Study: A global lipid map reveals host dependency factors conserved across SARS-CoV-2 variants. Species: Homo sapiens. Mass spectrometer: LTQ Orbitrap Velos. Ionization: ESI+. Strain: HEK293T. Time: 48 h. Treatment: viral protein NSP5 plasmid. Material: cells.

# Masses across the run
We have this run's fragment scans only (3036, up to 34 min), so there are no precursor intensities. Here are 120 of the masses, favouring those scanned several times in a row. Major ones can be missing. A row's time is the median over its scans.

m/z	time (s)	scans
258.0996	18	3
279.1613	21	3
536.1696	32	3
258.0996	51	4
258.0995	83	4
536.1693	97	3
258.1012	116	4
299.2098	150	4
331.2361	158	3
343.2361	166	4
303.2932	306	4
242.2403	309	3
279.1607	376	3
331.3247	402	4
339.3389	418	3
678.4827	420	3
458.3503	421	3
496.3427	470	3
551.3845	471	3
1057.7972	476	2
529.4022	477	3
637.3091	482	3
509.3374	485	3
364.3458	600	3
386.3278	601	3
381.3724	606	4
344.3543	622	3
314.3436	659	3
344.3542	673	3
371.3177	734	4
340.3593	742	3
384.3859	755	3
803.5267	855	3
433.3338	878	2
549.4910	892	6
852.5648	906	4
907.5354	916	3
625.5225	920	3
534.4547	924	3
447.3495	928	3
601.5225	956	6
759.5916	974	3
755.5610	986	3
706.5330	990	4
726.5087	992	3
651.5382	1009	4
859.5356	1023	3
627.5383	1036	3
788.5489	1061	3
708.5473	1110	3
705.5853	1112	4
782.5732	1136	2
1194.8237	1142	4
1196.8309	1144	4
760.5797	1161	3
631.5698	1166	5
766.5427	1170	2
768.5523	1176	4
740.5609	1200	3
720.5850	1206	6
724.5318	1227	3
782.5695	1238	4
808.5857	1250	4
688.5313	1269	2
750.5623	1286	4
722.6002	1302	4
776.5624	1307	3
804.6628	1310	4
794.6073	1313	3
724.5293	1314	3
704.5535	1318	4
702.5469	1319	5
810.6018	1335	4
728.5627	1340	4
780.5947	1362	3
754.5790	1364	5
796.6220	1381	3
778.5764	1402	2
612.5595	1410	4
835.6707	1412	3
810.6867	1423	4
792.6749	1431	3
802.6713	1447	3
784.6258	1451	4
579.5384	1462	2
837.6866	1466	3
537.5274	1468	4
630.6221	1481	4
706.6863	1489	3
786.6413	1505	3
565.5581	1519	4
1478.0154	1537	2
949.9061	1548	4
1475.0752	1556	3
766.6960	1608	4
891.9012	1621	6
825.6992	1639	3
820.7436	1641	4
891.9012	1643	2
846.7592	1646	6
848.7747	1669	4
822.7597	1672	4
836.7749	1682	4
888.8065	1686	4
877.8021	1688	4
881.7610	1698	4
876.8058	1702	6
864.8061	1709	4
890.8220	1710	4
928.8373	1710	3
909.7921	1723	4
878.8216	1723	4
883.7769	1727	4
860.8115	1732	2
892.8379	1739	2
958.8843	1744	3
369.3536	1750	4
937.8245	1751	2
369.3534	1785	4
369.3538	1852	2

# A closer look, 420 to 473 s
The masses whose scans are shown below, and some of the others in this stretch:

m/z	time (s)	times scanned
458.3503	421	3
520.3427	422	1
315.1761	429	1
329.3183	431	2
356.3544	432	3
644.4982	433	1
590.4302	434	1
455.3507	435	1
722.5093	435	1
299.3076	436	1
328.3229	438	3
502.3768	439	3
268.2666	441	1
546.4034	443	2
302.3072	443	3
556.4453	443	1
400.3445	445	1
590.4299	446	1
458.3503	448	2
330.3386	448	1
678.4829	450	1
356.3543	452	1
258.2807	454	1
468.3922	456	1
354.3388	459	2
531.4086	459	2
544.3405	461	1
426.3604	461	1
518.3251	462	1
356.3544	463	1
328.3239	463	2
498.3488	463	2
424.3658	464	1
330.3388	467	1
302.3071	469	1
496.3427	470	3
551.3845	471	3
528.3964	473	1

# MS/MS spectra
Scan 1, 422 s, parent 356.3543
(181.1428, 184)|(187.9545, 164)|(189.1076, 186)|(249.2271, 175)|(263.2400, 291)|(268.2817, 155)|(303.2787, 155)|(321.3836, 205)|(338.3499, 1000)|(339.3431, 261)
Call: Ion formula probably C22H46NO2+. Much of the strong signal is not assigned to this ion.

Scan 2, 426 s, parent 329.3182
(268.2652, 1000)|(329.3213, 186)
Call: Ion formula C19H41N2O2+; adduct and structure open. This scan alone may not settle the call.
Peak formulas, by exact mass:
  329.3213 C19H41N2O2+ precursor
  268.2652 C17H34NO+
Possible structures for C19H40N2O2 [M+H]+ (probability):
  N,N-dimethyl-3-(tetradecanoylamino)propan-1-amine oxide, CCCCCCCCCCCCCC(=O)NCCC[N+](C)(C)[O-] 16%
  not listed 84%

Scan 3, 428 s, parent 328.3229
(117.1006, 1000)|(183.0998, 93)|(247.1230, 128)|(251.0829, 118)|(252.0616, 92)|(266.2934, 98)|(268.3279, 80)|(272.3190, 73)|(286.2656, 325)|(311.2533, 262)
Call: Ion formula probably C20H42NO2+. Much of the strong signal is not assigned to this ion.

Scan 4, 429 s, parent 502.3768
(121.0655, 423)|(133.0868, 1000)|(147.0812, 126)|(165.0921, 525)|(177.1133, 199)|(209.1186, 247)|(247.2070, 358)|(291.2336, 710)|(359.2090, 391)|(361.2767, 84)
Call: Tentatively CCCCCCCCCc1ccc(OCCOCCOCCOCCOCCOCCO)cc1 or a related isomer (C27H48O7, [M+NH4]+). Likely class: Benzene and substituted derivatives.
Peak formulas, by exact mass:
  359.2090 C18H31O7+
  247.2070 C17H27O+
  209.1186 C12H17O3+
  165.0921 C10H13O2+
  147.0812 C10H11O+
  121.0655 C8H9O+
Possible structures for C27H48O7 [M+NH4]+ (probability):
  CCCCCCCCCc1ccc(OCCOCCOCCOCCOCCOCCO)cc1 37%
  CCCCCCC(C)(C)c1ccc(OCCOCCOCCOCCOCCOCCO)cc1 29%
  CCC(C)CCC(CC)c1ccc(OCCOCCOCCOCCOCCOCCO)cc1 4%
  not listed 30%

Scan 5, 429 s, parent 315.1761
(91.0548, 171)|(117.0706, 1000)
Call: Formula candidates: C23H23O+ 0.88. Under C23H23O+: assigned product ions: 117.0706 C9H9+, 91.0548 C7H7+.

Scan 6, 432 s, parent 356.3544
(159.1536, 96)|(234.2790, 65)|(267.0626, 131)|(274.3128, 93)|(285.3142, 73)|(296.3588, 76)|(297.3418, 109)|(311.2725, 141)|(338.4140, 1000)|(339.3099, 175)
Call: Ion formula probably C22H46NO2+. Much of the strong signal is not assigned to this ion.

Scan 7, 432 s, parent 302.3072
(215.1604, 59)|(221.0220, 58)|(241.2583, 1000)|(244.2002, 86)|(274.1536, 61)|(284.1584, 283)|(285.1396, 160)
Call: Ion formula C18H40NO2+; adduct and structure open. Much of the strong signal is not assigned to this ion.

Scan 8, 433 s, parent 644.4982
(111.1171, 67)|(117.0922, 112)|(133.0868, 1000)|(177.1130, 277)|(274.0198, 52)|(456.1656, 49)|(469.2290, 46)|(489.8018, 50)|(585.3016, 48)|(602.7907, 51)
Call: Tentatively CCCCCCCCCCCCOCCOCCOCCOCCOCCOCCOCCOCCOCCOCCO or a related isomer (C32H66O11, [M+NH4]+). Likely class: Organooxygen compounds.
Peak formulas, by exact mass:
  177.1130 C8H17O4+
  133.0868 C6H13O3+
  117.0922 C6H13O2+
  111.1171 C8H15+

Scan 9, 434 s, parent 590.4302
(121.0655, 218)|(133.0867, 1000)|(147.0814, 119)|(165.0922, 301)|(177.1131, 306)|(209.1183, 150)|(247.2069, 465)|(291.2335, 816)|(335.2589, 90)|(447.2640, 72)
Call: Tentatively CCCCCCCCCc1ccc(OCCOCCOCCOCCOCCOCCOCCOCCO)cc1 or a related isomer (C31H56O9, [M+NH4]+).
Peak formulas, by exact mass:
  291.2335 C19H31O2+
  247.2069 C17H27O+
  209.1183 C12H17O3+
  165.0922 C10H13O2+
  147.0814 C10H11O+
  121.0655 C8H9O+
Possible structures for C31H56O9 [M+NH4]+ (probability):
  CCCCCCCCCc1ccc(OCCOCCOCCOCCOCCOCCOCCOCCO)cc1 29%
  CCC(C)CCC(CC)c1ccc(OCCOCCOCCOCCOCCOCCOCCOCCO)cc1 4%
  CCCCCCC(C)(C)c1ccc(OCCOCCOCCOCCOCCOCCOCCOCCO)cc1 4%
  CCCCC(CCCC)c1ccc(OCCOCCOCCOCCOCCOCCOCCOCCO)cc1 3%
  not listed 60%

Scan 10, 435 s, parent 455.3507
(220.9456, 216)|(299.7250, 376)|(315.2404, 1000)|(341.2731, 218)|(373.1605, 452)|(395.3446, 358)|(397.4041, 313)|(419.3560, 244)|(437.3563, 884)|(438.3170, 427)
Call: Ion formula probably C25H47N2O5+. This scan alone may not settle the call. Much of the strong signal is not assigned to this ion.

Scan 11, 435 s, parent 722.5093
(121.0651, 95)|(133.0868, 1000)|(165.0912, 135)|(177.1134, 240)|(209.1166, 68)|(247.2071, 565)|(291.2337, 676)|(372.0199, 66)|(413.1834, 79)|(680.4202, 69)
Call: Tentatively CCCCCCCCCc1ccc(OCCOCCOCCOCCOCCOCCOCCOCCOCCOCCOCCO)cc1 or a related isomer (C37H68O12, [M+NH4]+).
Peak formulas, by exact mass:
  291.2337 C19H31O2+
  247.2071 C17H27O+
  177.1134 C8H17O4+
  165.0912 C10H13O2+
  133.0868 C6H13O3+
  121.0651 C8H9O+
Possible structures for C37H68O12 [M+NH4]+ (probability):
  CCCCCCCCCc1ccc(OCCOCCOCCOCCOCCOCCOCCOCCOCCOCCOCCO)cc1 39%
  CCCCCCC(C)(C)c1ccc(OCCOCCOCCOCCOCCOCCOCCOCCOCCOCCOCCO)cc1 5%
  CCC(C)CCC(CC)c1ccc(OCCOCCOCCOCCOCCOCCOCCOCCOCCOCCOCCO)cc1 5%
  CCCCCC(C)(CC)c1ccc(OCCOCCOCCOCCOCCOCCOCCOCCOCCOCCOCCO)cc1 4%
  not listed 47%

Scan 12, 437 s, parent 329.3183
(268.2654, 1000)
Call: Ion formula C19H41N2O2+; adduct and structure open. This scan alone may not settle the call.
Peak formulas, by exact mass:
  268.2654 C17H34NO+
Possible structures for C19H40N2O2 [M+H]+ (probability):
  N,N-dimethyl-3-(tetradecanoylamino)propan-1-amine oxide, CCCCCCCCCCCCCC(=O)NCCC[N+](C)(C)[O-] 25%
  not listed 75%

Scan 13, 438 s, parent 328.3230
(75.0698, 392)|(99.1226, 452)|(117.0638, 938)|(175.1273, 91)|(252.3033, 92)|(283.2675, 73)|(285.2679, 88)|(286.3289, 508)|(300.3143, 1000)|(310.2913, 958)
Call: Ion formula probably C20H42NO2+. Much of the strong signal is not assigned to this ion.

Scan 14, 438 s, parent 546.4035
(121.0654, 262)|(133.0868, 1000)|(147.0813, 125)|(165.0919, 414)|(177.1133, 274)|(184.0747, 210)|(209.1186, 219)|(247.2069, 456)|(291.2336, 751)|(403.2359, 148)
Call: Tentatively CCCCCCCCCc1ccc(OCCOCCOCCOCCOCCOCCOCCO)cc1 or a related isomer (C29H52O8, [M+NH4]+).
Peak formulas, by exact mass:
  403.2359 C20H35O8+
  291.2336 C19H31O2+
  247.2069 C17H27O+
  209.1186 C12H17O3+
  165.0919 C10H13O2+
  147.0813 C10H11O+
  121.0654 C8H9O+
Possible structures for C29H52O8 [M+NH4]+ (probability):
  CCCCCCCCCc1ccc(OCCOCCOCCOCCOCCOCCOCCO)cc1 21%
  CCCCCCC(C)(C)c1ccc(OCCOCCOCCOCCOCCOCCOCCO)cc1 17%
  not listed 62%

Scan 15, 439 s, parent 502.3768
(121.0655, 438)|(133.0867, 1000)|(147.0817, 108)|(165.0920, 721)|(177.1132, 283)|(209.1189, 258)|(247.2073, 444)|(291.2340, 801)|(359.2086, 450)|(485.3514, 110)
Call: Tentatively CCCCCCCCCc1ccc(OCCOCCOCCOCCOCCOCCO)cc1 or a related isomer (C27H48O7, [M+NH4]+).
Peak formulas, by exact mass:
  485.3514 C27H49O7+
  359.2086 C18H31O7+
  247.2073 C17H27O+
  209.1189 C12H17O3+
  165.0920 C10H13O2+
  147.0817 C10H11O+
  121.0655 C8H9O+
Possible structures for C27H48O7 [M+NH4]+ (probability):
  CCCCCCCCCc1ccc(OCCOCCOCCOCCOCCOCCO)cc1 37%
  CCCCCCC(C)(C)c1ccc(OCCOCCOCCOCCOCCOCCO)cc1 29%
  CCC(C)CCC(CC)c1ccc(OCCOCCOCCOCCOCCOCCO)cc1 4%
  not listed 30%

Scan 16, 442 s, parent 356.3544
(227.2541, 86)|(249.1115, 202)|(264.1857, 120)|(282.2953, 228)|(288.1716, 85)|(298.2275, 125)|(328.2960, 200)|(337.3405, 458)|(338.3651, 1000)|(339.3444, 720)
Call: Ion formula probably C22H46NO2+. Much of the strong signal is not assigned to this ion.

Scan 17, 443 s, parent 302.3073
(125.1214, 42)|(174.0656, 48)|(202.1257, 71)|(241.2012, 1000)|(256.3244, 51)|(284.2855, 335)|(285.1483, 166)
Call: Ion formula probably C18H40NO2+. Much of the strong signal is not assigned to this ion.

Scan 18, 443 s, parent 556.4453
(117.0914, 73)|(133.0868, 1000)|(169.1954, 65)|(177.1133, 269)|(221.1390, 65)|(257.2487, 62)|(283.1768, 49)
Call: Tentatively Octaethylene glycol monododecyl ether, CCCCCCCCCCCCOCCOCCOCCOCCOCCOCCOCCOCCO or a related isomer (C28H58O9, [M+NH4]+).
Peak formulas, by exact mass:
  283.1768 C12H27O7+
  257.2487 C16H33O2+
  221.1390 C10H21O5+
  177.1133 C8H17O4+
  169.1954 C12H25+
  133.0868 C6H13O3+
  117.0914 C6H13O2+

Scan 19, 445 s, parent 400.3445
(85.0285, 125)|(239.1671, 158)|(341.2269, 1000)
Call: Ion formula probably C23H46NO4+. This scan alone may not settle the call. Much of the strong signal is not assigned to this ion.

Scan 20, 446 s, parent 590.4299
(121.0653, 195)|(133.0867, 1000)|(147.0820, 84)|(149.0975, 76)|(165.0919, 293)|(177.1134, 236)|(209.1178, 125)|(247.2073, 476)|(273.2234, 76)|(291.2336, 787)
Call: Tentatively CCCCCCCCCc1ccc(OCCOCCOCCOCCOCCOCCOCCOCCO)cc1 or a related isomer (C31H56O9, [M+NH4]+).
Peak formulas, by exact mass:
  291.2336 C19H31O2+
  273.2234 C19H29O+
  247.2073 C17H27O+
  209.1178 C12H17O3+
  165.0919 C10H13O2+
  149.0975 C10H13O+
  147.0820 C10H11O+
  121.0653 C8H9O+
Possible structures for C31H56O9 [M+NH4]+ (probability):
  CCCCCCCCCc1ccc(OCCOCCOCCOCCOCCOCCOCCOCCO)cc1 29%
  CCC(C)CCC(CC)c1ccc(OCCOCCOCCOCCOCCOCCOCCOCCO)cc1 4%
  CCCCCCC(C)(C)c1ccc(OCCOCCOCCOCCOCCOCCOCCOCCO)cc1 4%
  CCCCC(CCCC)c1ccc(OCCOCCOCCOCCOCCOCCOCCOCCO)cc1 3%
  not listed 60%

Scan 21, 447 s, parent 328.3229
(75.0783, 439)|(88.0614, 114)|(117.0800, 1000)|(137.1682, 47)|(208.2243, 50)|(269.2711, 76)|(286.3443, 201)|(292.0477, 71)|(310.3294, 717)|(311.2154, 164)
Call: Ion formula probably C20H42NO2+. Much of the strong signal is not assigned to this ion.

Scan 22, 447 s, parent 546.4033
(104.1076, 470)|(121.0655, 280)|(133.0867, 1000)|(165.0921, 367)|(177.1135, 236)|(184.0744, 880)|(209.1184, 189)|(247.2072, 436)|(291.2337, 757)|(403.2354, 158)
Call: Low-mass fragments fit 165.0921 C10H13O2+, 133.0867 C6H13O3+, 121.0655 C8H9O+, 104.1076 C5H14NO+. Possible markers: 133.0867 (polyethylene glycol unit), 104.1076 (choline).

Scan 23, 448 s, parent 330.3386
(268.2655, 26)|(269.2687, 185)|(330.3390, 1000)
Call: Ion formula C20H44NO2+; adduct and structure open. This scan alone may not settle the call.

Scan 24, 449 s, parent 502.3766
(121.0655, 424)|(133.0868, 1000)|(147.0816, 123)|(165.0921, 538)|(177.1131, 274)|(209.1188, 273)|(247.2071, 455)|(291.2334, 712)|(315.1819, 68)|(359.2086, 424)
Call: Tentatively CCCCCCCCCc1ccc(OCCOCCOCCOCCOCCOCCO)cc1 or a related isomer (C27H48O7, [M+NH4]+).
Peak formulas, by exact mass:
  359.2086 C18H31O7+
  315.1819 C16H27O6+
  247.2071 C17H27O+
  209.1188 C12H17O3+
  165.0921 C10H13O2+
  147.0816 C10H11O+
  121.0655 C8H9O+
Possible structures for C27H48O7 [M+NH4]+ (probability):
  CCCCCCCCCc1ccc(OCCOCCOCCOCCOCCOCCO)cc1 37%
  CCCCCCC(C)(C)c1ccc(OCCOCCOCCOCCOCCOCCO)cc1 29%
  CCC(C)CCC(CC)c1ccc(OCCOCCOCCOCCOCCOCCO)cc1 4%
  not listed 30%

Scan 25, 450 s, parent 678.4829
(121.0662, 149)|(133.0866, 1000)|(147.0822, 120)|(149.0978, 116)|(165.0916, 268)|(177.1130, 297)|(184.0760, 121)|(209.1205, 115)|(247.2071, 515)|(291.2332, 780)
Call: Tentatively CCCCCCCCCc1ccc(OCCOCCOCCOCCOCCOCCOCCOCCOCCOCCO)cc1 or a related isomer (C35H64O11, [M+NH4]+). Likely class: Phenol ethers.
Peak formulas, by exact mass:
  291.2332 C19H31O2+
  247.2071 C17H27O+
  209.1205 C15H15N+•
  184.0760 C12H10NO+
  177.1130 C8H17O4+
  165.0916 C10H13O2+
  149.0978 C10H13O+
  147.0822 C10H11O+
  133.0866 C6H13O3+
  121.0662 C8H9O+
Possible structures for C35H64O11 [M+NH4]+ (probability):
  CCCCCCCCCc1ccc(OCCOCCOCCOCCOCCOCCOCCOCCOCCOCCO)cc1 34%
  CC(C)CC(C)CC(C)c1ccc(OCCOCCOCCOCCOCCOCCOCCOCCOCCOCCO)cc1 6%
  CCC(C)CCC(CC)c1ccc(OCCOCCOCCOCCOCCOCCOCCOCCOCCOCCO)cc1 6%
  CCCCCCC(C)(C)c1ccc(OCCOCCOCCOCCOCCOCCOCCOCCOCCOCCO)cc1 4%
  CC(C)CCCCCCc1ccc(OCCOCCOCCOCCOCCOCCOCCOCCOCCOCCO)cc1 3%
  not listed 47%

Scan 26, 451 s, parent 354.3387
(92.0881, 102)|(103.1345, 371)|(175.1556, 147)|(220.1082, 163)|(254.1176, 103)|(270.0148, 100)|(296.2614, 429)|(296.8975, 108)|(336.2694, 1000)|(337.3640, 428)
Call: Ion formula probably C22H44NO2+. Much of the strong signal is not assigned to this ion.

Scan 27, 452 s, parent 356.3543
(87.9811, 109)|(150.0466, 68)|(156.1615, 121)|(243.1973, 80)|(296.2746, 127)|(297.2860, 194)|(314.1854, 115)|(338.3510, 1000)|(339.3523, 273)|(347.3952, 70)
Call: Ion formula probably C22H46NO2+. Much of the strong signal is not assigned to this ion.

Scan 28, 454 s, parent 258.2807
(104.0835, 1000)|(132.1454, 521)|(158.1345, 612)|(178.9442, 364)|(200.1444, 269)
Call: Ion formula probably C16H36NO+. Much of the strong signal is not assigned to this ion.

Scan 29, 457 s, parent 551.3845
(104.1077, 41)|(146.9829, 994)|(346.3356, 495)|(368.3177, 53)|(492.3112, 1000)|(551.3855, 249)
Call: Ion formula probably C32H52N2NaO4+. This ion alone may not settle the call.
Peak formulas, by exact mass:
  551.3855 C32H52N2NaO4+ precursor
  492.3112 C29H43NNaO4+
  368.3177 C22H42NO3+
  346.3356 C23H42N2+•
  104.1077 C5H14NO+

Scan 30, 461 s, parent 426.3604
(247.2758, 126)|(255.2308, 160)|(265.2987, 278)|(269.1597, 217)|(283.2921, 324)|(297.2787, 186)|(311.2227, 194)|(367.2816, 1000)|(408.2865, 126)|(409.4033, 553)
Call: Ion formula probably C25H48NO4+. This scan alone may not settle the call.

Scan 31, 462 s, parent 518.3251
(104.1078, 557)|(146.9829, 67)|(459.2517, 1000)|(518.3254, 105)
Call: Probably LPC 16:0, C24H50NO7P, as [M+Na]+.
Peak formulas, by exact mass:
  518.3254 C24H50NNaO7P+ precursor
  459.2517 C21H41NaO7P+
  146.9829 C2H5NaO4P+
  104.1078 C5H14NO+

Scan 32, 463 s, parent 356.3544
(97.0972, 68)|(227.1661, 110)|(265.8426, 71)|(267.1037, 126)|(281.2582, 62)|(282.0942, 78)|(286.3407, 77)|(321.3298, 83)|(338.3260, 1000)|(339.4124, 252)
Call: Ion formula probably C22H46NO2+. Much of the strong signal is not assigned to this ion.

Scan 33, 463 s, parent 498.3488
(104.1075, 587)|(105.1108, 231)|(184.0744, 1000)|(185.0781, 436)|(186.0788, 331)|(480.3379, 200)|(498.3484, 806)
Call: Ion formula C24H51NO7P+; adduct and structure open. What was isolated is the M+2 isotope of that ion.

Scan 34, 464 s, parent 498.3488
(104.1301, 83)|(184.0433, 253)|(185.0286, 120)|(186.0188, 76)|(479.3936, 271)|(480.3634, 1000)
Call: Ion formula probably C24H51NO7P+. What was isolated is the M+2 isotope of that ion.

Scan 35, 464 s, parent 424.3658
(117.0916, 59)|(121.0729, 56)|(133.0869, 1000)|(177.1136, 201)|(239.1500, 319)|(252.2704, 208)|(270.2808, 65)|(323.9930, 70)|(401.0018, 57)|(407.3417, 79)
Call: Likely Laureth-5, CCCCCCCCCCCCOCCOCCOCCOCCOCCO or a close isomer (C22H46O6, [M+NH4]+). This scan alone may not settle the call.
Peak formulas, by exact mass:
  239.1500 C10H23O6+
  117.0916 C6H13O2+

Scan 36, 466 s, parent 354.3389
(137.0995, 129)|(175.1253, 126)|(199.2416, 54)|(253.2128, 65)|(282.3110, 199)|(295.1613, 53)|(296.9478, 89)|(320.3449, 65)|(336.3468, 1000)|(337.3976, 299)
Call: Ion formula C22H44NO2+; adduct and structure open. This scan alone may not settle the call. Much of the strong signal is not assigned to this ion.

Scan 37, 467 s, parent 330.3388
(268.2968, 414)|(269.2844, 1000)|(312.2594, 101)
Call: Ion formula C20H44NO2+; adduct and structure open. This scan alone may not settle the call.

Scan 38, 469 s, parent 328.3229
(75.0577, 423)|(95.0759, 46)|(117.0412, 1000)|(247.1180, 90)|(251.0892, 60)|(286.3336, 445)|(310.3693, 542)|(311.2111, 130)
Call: Ion formula C20H42NO2+; adduct and structure open. Much of the strong signal is not assigned to this ion.

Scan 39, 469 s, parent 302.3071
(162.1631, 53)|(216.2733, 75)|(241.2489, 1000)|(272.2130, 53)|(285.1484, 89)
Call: Ion formula C18H40NO2+; adduct and structure open. Much of the strong signal is not assigned to this ion.

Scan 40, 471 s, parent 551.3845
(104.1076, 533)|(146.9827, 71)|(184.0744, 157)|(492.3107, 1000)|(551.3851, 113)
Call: Ion formula probably C32H52N2NaO4+. This ion alone may not settle the call.
Peak formulas, by exact mass:
  551.3851 C32H52N2NaO4+ precursor
  492.3107 C29H43NNaO4+
  104.1076 C5H14NO+

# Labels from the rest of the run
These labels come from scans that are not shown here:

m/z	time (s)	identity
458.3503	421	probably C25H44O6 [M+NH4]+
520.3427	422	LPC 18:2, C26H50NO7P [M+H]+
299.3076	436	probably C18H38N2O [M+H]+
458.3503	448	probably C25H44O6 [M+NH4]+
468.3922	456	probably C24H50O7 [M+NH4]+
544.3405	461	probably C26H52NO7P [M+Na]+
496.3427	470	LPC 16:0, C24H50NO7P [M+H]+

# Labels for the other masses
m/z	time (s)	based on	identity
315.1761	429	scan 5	unknown
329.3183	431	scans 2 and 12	probably C19H41N2O2+
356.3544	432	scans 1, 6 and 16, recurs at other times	tentatively C22H46NO2+ (the spectrum may be mixed) (perhaps background, or a peak's tail)
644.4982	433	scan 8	tentatively CCCCCCCCCCCCOCCOCCOCCOCCOCCOCCOCCOCCOCCOCCO or an isomer, C32H66O11 [M+NH4]+, usually a lab contaminant
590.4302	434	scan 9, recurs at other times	tentatively CCCCCCCCCc1ccc(OCCOCCOCCOCCOCCOCCOCCOCCO)cc1 or an isomer, C31H56O9 [M+NH4]+, usually a lab contaminant (perhaps background, or a peak's tail)
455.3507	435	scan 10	tentatively C25H47N2O5+ (the spectrum may be mixed)
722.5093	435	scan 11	tentatively CCCCCCCCCc1ccc(OCCOCCOCCOCCOCCOCCOCCOCCOCCOCCOCCO)cc1 or an isomer, C37H68O12 [M+NH4]+, usually a lab contaminant
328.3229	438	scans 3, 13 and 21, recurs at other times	tentatively C20H42NO2+ (the spectrum may be mixed) (perhaps background, or a peak's tail)
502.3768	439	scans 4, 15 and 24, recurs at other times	tentatively CCCCCCCCCc1ccc(OCCOCCOCCOCCOCCOCCO)cc1 or an isomer, C27H48O7 [M+NH4]+, usually a lab contaminant (perhaps background, or a peak's tail)
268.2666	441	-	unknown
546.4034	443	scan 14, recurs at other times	tentatively CCCCCCCCCc1ccc(OCCOCCOCCOCCOCCOCCOCCO)cc1 or an isomer, C29H52O8 [M+NH4]+, usually a lab contaminant (perhaps background, or a peak's tail)
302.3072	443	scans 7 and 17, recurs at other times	probably C18H40NO2+ (the spectrum may be mixed) (perhaps background, or a peak's tail)
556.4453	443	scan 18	tentatively Octaethylene glycol monododecyl ether or an isomer, C28H58O9 [M+NH4]+, usually a lab contaminant
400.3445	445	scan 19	tentatively C23H46NO4+ (the spectrum may be mixed)
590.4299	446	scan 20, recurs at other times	tentatively CCCCCCCCCc1ccc(OCCOCCOCCOCCOCCOCCOCCOCCO)cc1 or an isomer, C31H56O9 [M+NH4]+, usually a lab contaminant (perhaps background, or a peak's tail)
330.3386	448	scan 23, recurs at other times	probably C20H44NO2+ (perhaps background, or a peak's tail)
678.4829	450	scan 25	tentatively CCCCCCCCCc1ccc(OCCOCCOCCOCCOCCOCCOCCOCCOCCOCCO)cc1 or an isomer, C35H64O11 [M+NH4]+, usually a lab contaminant
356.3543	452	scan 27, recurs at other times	tentatively C22H46NO2+ (the spectrum may be mixed) (perhaps background, or a peak's tail)
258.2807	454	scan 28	tentatively C16H36NO+ (the spectrum may be mixed)
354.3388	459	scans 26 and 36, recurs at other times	tentatively C22H44NO2+ (the spectrum may be mixed) (perhaps background, or a peak's tail)
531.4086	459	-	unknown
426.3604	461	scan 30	tentatively C25H48NO4+
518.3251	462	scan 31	likely LPC 16:0, C24H50NO7P [M+Na]+
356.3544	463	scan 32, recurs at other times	tentatively C22H46NO2+ (the spectrum may be mixed) (perhaps background, or a peak's tail)
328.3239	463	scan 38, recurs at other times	probably C20H42NO2+ (the spectrum may be mixed) (perhaps background, or a peak's tail)
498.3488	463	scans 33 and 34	perhaps an isotope peak of C24H51NO7P+
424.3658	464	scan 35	likely Laureth-5 or an isomer, C22H46O6 [M+NH4]+, usually a lab contaminant
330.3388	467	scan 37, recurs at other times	probably C20H44NO2+ (perhaps background, or a peak's tail)
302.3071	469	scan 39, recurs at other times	probably C18H40NO2+ (the spectrum may be mixed) (perhaps background, or a peak's tail)
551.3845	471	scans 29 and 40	tentatively C32H52N2NaO4+
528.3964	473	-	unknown